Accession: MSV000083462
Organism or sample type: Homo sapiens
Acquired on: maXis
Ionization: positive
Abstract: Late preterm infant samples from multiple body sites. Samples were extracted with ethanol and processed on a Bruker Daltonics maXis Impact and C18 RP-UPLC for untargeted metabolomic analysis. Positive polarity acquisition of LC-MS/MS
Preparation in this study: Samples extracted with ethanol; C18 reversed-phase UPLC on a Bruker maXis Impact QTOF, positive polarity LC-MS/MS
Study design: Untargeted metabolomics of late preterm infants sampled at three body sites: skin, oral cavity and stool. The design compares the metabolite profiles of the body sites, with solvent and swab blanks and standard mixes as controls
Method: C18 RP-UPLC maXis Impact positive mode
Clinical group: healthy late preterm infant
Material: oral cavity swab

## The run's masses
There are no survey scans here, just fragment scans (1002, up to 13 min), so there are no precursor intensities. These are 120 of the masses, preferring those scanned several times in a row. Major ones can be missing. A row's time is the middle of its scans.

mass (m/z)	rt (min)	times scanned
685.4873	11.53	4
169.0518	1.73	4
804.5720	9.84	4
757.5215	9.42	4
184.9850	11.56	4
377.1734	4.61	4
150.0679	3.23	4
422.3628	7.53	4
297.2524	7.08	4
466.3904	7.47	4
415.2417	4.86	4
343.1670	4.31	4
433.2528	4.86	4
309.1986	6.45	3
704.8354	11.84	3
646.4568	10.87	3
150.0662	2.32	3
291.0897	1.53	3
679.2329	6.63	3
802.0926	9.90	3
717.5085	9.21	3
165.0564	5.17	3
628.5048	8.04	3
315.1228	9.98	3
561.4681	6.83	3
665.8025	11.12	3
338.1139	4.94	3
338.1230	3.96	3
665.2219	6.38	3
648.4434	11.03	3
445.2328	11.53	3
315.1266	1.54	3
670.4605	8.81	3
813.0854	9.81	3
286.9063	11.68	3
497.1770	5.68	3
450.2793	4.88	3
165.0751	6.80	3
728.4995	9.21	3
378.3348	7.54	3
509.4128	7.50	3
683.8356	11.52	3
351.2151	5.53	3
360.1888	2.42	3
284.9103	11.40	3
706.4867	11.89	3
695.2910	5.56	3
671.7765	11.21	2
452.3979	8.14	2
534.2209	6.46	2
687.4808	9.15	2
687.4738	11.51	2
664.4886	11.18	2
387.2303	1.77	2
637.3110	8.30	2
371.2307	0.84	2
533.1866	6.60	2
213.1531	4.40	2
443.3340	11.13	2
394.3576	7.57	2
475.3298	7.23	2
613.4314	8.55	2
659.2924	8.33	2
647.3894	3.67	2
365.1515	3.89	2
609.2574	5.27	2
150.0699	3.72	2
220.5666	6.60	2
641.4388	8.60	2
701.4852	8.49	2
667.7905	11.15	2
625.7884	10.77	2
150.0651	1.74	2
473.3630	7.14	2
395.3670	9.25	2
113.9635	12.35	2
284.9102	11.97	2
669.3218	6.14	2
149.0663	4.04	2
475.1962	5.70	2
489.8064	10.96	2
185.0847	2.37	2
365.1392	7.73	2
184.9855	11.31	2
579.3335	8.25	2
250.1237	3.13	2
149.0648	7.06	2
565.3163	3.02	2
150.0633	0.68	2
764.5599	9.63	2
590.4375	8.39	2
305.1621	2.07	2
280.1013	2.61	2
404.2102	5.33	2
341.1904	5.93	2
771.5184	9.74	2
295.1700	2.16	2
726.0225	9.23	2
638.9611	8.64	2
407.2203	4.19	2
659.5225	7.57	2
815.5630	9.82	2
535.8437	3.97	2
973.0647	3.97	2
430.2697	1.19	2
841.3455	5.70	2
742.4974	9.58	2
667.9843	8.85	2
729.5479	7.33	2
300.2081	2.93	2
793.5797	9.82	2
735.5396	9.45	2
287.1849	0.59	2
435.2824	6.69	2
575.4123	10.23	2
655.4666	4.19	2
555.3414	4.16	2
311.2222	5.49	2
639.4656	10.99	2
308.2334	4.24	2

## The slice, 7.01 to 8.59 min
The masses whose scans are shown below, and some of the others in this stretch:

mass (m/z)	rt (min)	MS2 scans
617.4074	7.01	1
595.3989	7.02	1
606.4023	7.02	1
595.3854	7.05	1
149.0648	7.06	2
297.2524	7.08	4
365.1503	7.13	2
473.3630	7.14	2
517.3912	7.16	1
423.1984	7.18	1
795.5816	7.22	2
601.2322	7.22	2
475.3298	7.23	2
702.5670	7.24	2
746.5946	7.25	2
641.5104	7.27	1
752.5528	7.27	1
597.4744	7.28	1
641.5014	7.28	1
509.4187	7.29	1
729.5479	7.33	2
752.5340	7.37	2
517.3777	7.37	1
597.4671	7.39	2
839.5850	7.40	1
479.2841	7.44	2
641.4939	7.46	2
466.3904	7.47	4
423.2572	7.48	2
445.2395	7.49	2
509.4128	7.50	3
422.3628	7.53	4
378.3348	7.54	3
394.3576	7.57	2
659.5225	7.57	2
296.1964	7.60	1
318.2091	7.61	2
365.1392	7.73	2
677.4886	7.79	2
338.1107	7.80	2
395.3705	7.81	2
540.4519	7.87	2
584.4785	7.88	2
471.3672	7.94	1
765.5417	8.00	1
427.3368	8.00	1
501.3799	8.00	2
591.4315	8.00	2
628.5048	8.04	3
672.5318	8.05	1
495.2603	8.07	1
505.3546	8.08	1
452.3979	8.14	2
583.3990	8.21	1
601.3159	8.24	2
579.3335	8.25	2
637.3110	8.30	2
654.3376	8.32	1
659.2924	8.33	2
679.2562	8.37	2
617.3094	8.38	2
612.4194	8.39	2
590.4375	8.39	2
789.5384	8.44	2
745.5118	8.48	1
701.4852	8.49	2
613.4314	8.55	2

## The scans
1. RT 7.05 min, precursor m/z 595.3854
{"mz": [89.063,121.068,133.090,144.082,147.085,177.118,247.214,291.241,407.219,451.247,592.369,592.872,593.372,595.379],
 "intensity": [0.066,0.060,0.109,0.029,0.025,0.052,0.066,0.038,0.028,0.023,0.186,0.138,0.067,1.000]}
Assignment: Ion formula probably C31H56NaO9+. A better scan would help confirm this.

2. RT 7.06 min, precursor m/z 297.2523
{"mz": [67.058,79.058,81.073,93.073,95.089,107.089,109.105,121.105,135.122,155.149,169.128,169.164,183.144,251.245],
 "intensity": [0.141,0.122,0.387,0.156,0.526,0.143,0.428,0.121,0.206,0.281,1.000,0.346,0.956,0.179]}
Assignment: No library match. No formula scored well. Neutral losses: CH2O2 to 251.245.

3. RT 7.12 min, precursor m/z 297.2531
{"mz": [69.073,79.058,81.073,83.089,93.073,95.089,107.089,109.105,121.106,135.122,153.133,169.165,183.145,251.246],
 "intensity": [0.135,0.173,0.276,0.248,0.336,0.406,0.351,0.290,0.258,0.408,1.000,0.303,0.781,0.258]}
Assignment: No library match. No formula scored well. Neutral losses: CH2O2 to 251.246.

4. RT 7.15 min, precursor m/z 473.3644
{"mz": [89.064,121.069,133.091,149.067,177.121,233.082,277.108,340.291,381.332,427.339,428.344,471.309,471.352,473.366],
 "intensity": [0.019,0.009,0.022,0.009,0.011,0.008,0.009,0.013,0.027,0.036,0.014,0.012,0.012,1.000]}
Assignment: Ion formula probably C30H49O4+. A better scan would help confirm this.

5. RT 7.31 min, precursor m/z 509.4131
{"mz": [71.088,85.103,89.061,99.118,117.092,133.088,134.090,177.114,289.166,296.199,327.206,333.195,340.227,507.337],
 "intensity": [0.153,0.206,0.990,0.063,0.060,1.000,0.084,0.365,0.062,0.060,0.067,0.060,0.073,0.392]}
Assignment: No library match. No formula scored well. Fragments with one fitting formula: 99.118 C7H15+, 89.061 C4H9O2+, 71.088 C5H11+.

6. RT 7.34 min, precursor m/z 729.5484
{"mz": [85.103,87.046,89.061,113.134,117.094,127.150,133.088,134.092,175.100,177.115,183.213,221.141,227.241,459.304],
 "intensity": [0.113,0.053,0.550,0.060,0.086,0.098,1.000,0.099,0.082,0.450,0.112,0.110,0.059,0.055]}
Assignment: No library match. No formula scored well. Fragments with one fitting formula: 127.150 C9H19+, 113.134 C8H17+, 89.061 C4H9O2+, 87.046 C4H7O2+, 85.103 C6H13+.

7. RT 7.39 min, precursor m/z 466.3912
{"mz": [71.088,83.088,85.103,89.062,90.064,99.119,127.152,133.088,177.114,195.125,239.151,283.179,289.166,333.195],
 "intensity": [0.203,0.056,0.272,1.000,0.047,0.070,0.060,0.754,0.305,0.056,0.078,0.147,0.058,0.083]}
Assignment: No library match. No formula scored well. Fragments with one fitting formula: 99.119 C7H15+, 89.062 C4H9O2+, 85.103 C6H13+.

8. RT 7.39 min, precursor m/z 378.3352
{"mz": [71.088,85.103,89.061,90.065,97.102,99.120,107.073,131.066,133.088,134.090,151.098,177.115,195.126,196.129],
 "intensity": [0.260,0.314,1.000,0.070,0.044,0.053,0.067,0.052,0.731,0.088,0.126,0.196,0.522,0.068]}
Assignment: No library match. No formula scored well. Fragments with one fitting formula: 89.061 C4H9O2+, 85.103 C6H13+.

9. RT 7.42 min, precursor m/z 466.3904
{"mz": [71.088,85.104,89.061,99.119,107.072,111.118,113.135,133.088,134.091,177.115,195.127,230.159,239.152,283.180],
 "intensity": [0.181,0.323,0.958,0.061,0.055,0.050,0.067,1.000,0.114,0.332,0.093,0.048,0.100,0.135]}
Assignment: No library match. No formula scored well. Fragments with one fitting formula: 99.119 C7H15+, 89.061 C4H9O2+, 71.088 C5H11+.

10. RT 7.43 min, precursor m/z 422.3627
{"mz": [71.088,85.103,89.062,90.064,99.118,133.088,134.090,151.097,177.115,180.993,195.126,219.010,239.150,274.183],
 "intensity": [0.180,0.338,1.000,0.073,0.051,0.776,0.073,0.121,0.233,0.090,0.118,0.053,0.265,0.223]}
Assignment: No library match. No formula scored well. Fragments with one fitting formula: 99.118 C7H15+, 85.103 C6H13+.

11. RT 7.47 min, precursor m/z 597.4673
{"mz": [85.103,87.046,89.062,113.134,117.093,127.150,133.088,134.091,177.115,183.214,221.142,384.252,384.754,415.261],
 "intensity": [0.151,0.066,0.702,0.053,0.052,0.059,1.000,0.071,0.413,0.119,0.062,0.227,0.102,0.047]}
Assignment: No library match. No formula scored well. Fragments with one fitting formula: 113.134 C8H17+, 89.062 C4H9O2+, 87.046 C4H7O2+, 85.103 C6H13+.

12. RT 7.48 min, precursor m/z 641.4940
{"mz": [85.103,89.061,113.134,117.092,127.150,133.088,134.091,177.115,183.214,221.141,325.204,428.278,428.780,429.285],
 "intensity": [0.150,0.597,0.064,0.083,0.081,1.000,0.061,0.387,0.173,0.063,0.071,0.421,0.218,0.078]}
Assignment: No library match. No formula scored well. Fragments with one fitting formula: 127.150 C9H19+, 113.134 C8H17+, 89.061 C4H9O2+, 85.103 C6H13+.

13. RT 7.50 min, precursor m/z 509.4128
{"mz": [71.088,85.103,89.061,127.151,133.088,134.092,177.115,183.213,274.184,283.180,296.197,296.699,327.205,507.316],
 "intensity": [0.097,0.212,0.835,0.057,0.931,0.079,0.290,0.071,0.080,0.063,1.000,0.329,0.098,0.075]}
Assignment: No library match. No formula scored well. Fragments with one fitting formula: 89.061 C4H9O2+, 85.103 C6H13+.

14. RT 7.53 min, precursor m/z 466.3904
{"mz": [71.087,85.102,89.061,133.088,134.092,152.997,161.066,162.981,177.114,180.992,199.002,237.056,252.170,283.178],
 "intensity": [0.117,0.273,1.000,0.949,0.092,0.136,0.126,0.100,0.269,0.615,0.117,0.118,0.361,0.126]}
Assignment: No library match. No formula scored well. Fragments with one fitting formula: 89.061 C4H9O2+, 85.102 C6H13+, 71.087 C5H11+.

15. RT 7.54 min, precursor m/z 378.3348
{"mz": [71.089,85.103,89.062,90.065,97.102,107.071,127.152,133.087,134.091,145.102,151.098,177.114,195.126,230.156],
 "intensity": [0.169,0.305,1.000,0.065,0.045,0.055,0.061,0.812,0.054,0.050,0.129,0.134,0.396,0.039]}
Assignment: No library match. No formula scored well. Fragments with one fitting formula: 89.062 C4H9O2+, 85.103 C6H13+.

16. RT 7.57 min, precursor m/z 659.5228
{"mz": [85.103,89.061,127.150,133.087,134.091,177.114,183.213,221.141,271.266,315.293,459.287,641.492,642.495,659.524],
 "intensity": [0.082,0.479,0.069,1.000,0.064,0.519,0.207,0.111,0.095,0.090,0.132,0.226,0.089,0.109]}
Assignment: Ion formula probably C39H72NaO6+. The call may need more than this one scan. (p = 0.55).
Assigned peaks:
m/z 85.103 C6H13+
m/z 127.150 C9H19+
m/z 183.213 C13H27+
m/z 271.266 C17H35O2+
m/z 315.293 C19H39O3+
m/z 659.524 C39H72NaO6+ (precursor)

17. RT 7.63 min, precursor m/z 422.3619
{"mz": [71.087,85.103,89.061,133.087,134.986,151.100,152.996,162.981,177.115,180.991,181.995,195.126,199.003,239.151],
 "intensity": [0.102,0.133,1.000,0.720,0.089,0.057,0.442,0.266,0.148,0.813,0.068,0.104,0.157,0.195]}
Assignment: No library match. No formula scored well. Fragments with one fitting formula: 89.061 C4H9O2+, 85.103 C6H13+, 71.087 C5H11+.

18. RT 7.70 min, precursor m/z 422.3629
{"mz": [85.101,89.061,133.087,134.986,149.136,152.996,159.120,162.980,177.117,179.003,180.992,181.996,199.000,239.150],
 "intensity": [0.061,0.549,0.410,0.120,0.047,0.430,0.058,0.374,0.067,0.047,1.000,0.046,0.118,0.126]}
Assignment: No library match. No formula scored well. Fragments with one fitting formula: 89.061 C4H9O2+, 85.101 C6H13+.

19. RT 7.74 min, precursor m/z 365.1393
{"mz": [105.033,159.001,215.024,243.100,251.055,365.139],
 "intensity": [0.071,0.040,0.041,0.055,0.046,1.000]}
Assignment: Ion formula probably C20H22NaO5+. A better scan would help confirm this.

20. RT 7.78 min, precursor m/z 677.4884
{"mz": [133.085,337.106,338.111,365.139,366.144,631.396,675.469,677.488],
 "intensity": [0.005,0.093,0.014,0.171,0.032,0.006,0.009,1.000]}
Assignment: Ion formula probably C34H70NaO11+. This ion alone may not settle the call.

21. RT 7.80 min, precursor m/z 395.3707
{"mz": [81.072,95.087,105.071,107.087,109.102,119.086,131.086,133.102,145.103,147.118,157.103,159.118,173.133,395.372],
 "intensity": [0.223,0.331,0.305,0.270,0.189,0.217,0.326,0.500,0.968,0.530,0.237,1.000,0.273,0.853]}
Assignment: C29H47+; most likely C29H50O2 as [M+H-2H2O]+. No structure assigned. (p = 0.90). Class: Steroids and steroid derivatives.
Assigned peaks:
m/z 81.072 C6H9+
m/z 95.087 C7H11+
m/z 105.071 C8H9+
m/z 107.087 C8H11+
m/z 109.102 C8H13+
m/z 119.086 C9H11+
m/z 131.086 C10H11+
m/z 133.102 C10H13+
m/z 145.103 C11H13+
m/z 147.118 C11H15+
m/z 157.103 C12H13+
m/z 159.118 C12H15+
m/z 173.133 C13H17+
m/z 395.372 C29H47+ (precursor)

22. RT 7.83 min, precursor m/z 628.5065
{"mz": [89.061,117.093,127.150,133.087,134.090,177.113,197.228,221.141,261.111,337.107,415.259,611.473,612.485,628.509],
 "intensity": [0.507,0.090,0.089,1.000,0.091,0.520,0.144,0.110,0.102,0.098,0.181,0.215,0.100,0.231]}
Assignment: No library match. No formula scored well. Fragments with one fitting formula: 127.150 C9H19+, 89.061 C4H9O2+.

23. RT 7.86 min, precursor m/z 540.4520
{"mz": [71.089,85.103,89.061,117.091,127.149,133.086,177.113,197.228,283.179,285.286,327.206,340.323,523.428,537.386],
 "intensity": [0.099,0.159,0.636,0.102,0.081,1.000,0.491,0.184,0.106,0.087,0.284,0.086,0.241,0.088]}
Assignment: Tentatively CCCCCCCCCCCCCCOCCOCCOCCOCCOCCOCCOCCO or a related isomer (C28H58O8, [M+NH4]+). A better scan would help confirm this. (p = 0.51).
Assigned peaks:
m/z 85.103 C6H13+
m/z 117.091 C6H13O2+
m/z 127.149 C9H19+
m/z 197.228 C14H29+
m/z 327.206 C14H31O8+

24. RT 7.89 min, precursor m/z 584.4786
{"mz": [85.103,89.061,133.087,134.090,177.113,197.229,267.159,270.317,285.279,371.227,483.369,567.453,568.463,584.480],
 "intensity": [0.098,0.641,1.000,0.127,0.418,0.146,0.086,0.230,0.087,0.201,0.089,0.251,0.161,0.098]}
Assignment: Ion formula probably C30H66NO9+. A better scan would help confirm this. (p = 0.67).
Assigned peaks:
m/z 85.103 C6H13+
m/z 89.061 C4H9O2+
m/z 133.087 C6H13O3+
m/z 177.113 C8H17O4+
m/z 197.229 C14H29+
m/z 267.159 C15H23O4+
m/z 270.317 C18H40N+
m/z 285.279 C18H37O2+
m/z 371.227 C16H35O9+
m/z 567.453 C30H63O9+
m/z 584.480 C30H66NO9+ (precursor)

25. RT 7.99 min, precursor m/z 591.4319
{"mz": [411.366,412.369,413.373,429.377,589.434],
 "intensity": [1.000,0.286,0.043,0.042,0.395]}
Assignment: Ion formula probably C35H59O7+. A better scan would help confirm this. (p = 0.68).
Assigned peaks:
m/z 411.366 C29H47O+
m/z 429.377 C29H49O2+
Candidates for C35H58O7 [M+H]+, with the chance of each:
0.18 CCC(CCC(C)C1CCC2C3C(=O)C=C4CC(OC5OC(CO)C(O)C(O)C5O)CCC4(C)C3CCC12C)C(C)C
0.82 none of these

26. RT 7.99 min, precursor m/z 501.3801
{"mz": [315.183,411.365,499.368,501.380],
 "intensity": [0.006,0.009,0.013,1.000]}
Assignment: Ion formula probably C26H54NaO7+. This ion alone may not settle the call.

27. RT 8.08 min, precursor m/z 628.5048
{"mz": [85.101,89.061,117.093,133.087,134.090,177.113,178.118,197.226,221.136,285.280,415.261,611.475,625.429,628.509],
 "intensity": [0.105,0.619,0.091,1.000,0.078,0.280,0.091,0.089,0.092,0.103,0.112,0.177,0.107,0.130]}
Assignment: Ion formula probably C32H70NO10+. A better scan would help confirm this. (p = 0.71).
Assigned peaks:
m/z 85.101 C6H13+
m/z 89.061 C4H9O2+
m/z 133.087 C6H13O3+
m/z 177.113 C8H17O4+
m/z 197.226 C14H29+
m/z 285.280 C18H37O2+
m/z 611.475 C32H67O10+
Candidates for C32H66O10 [M+NH4]+, with the chance of each:
0.30 CCCCCCCCCCCCCCOCCOCCOCCOCCOCCOCCOCCOCCOCCO
0.04 CCCCCCCCOCCOCCOCCOCCOCCOCCOCCOCCOCCOCCCCCC
0.03 CCCCCCCOCCOCCOCCOCCOCCOCCOCCOCCOCCOCCCCCCC
0.63 none of these

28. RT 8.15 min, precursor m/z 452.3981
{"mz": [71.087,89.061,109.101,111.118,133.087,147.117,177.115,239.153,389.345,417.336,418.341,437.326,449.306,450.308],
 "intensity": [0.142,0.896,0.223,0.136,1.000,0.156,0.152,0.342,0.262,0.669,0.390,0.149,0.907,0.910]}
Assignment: Ion formula probably C24H54NO6+. A better scan would help confirm this. Much of the strong signal is not assigned to this ion.

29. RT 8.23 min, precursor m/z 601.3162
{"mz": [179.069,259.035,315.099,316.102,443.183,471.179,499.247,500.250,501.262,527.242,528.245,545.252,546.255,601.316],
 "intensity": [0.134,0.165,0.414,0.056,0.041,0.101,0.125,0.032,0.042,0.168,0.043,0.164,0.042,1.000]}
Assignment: C28H51NaO10P+; most likely C28H51O10P as [M+Na]+. No structure assigned. A better scan would help confirm this. (p = 0.78).
Assigned peaks:
m/z 443.183 C19H33NaO8P+
m/z 471.179 C20H33NaO9P+
m/z 527.242 C24H41NaO9P+
m/z 545.252 C24H43NaO10P+
m/z 601.316 C28H51NaO10P+ (precursor)

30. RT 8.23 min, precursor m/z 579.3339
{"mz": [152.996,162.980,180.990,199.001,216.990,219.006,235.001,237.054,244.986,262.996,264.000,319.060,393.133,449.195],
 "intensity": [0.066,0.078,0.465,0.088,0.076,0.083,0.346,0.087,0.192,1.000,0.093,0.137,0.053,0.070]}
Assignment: Comes out with scan 29, and the two masses fit one molecule, C28H51O10P, as [M+Na]+ there and [M+H]+ here. That would make the ion C28H52O10P+.
Assigned peaks:
m/z 152.996 C3H6O5P+
m/z 162.980 C4H4O5P+
m/z 180.990 C4H6O6P+
m/z 216.990 C7H6O6P+
m/z 244.986 C8H6O7P+
m/z 393.133 C16H26O9P+
m/z 449.195 C20H34O9P+
Candidates for C28H51O10P [M+H]+, with the chance of each:
0.13 CCCCOC(=O)CC(C(=O)OCCCC)P(=O)(OCCCC)C(CC(=O)OCCCC)C(=O)OCCCC (in silico)
0.87 none of these

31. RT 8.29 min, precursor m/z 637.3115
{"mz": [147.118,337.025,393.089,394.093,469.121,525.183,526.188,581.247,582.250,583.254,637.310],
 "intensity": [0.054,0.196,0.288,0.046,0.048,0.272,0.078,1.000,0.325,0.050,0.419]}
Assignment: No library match. Candidate ion formulas, none certain: C29H49O15+ 0.17. Neutral losses: C4H8 to 581.247.

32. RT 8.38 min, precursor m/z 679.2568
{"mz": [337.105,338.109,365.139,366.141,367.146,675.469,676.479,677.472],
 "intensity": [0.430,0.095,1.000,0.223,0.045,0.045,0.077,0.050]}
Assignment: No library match. Candidate ion formulas, none certain: C40H39O10+ 0.16.

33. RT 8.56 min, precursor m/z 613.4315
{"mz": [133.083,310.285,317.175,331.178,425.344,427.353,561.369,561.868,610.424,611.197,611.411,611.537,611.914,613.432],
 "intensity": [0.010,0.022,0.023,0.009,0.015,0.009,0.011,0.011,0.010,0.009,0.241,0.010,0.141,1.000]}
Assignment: Composition C32H62NaO9+; not identified further. This ion alone may not settle the call.

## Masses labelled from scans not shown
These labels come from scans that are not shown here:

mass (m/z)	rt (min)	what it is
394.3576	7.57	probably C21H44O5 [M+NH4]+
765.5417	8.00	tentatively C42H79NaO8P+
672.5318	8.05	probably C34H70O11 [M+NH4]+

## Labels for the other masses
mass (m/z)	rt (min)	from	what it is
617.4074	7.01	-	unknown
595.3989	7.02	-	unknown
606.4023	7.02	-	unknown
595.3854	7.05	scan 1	tentatively C31H56NaO9+
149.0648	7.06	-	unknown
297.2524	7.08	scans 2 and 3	unknown
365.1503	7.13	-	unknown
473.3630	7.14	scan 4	tentatively C30H49O4+
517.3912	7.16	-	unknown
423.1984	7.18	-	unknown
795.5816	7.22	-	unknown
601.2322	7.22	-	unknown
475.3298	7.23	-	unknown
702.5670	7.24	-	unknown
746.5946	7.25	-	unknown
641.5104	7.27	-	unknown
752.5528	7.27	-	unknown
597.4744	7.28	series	likely a PEG-type polymer or detergent, in a series with steps of C2H4O
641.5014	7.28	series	likely a PEG-type polymer or detergent, in a series with steps of C2H4O
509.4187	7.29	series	likely a PEG-type polymer or detergent, in a series with steps of C2H4O
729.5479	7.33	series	likely a PEG-type polymer or detergent, in a series with steps of C2H4O
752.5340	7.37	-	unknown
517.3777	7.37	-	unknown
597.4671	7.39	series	likely a PEG-type polymer or detergent, in a series with steps of C2H4O
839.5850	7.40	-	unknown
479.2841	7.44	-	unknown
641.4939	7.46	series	likely a PEG-type polymer or detergent, in a series with steps of C2H4O
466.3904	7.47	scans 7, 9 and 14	unknown
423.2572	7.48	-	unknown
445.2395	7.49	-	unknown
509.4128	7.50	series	likely a PEG-type polymer or detergent, in a series with steps of C2H4O
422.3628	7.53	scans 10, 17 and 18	unknown
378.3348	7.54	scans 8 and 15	unknown
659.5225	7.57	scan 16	tentatively C39H72NaO6+
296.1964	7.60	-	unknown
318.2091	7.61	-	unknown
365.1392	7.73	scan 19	tentatively C20H22NaO5+
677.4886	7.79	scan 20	tentatively C34H70NaO11+
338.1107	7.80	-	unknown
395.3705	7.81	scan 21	probably C29H50O2 [M+H-2H2O]+
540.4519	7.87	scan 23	tentatively CCCCCCCCCCCCCCOCCOCCOCCOCCOCCOCCOCCO or an isomer, C28H58O8 [M+NH4]+, usually a lab contaminant
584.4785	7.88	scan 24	tentatively C30H66NO9+
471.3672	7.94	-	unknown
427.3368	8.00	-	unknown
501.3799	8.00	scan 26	tentatively C26H54NaO7+
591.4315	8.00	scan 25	tentatively C35H59O7+
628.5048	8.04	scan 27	tentatively C32H70NO10+
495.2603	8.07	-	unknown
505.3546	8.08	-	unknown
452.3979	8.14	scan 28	tentatively C24H54NO6+ (the spectrum may be mixed)
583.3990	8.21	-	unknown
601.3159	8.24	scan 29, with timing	probably [M+Na]+ of the molecule that gives 579.3335 (C28H51O10P)
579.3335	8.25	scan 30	probably C28H51O10P [M+H]+
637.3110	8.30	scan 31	unknown
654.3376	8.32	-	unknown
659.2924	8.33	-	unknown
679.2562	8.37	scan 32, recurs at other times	unknown (perhaps background, or a peak's tail)
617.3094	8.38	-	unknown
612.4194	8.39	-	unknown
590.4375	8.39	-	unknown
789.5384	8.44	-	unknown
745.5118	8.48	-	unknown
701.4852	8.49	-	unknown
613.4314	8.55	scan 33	probably C32H62NaO9+

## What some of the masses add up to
- At 8.25 min, 2 masses probably come from one molecule, C28H51O10P: 579.3335 [M+H]+ and 601.3159 [M+Na]+.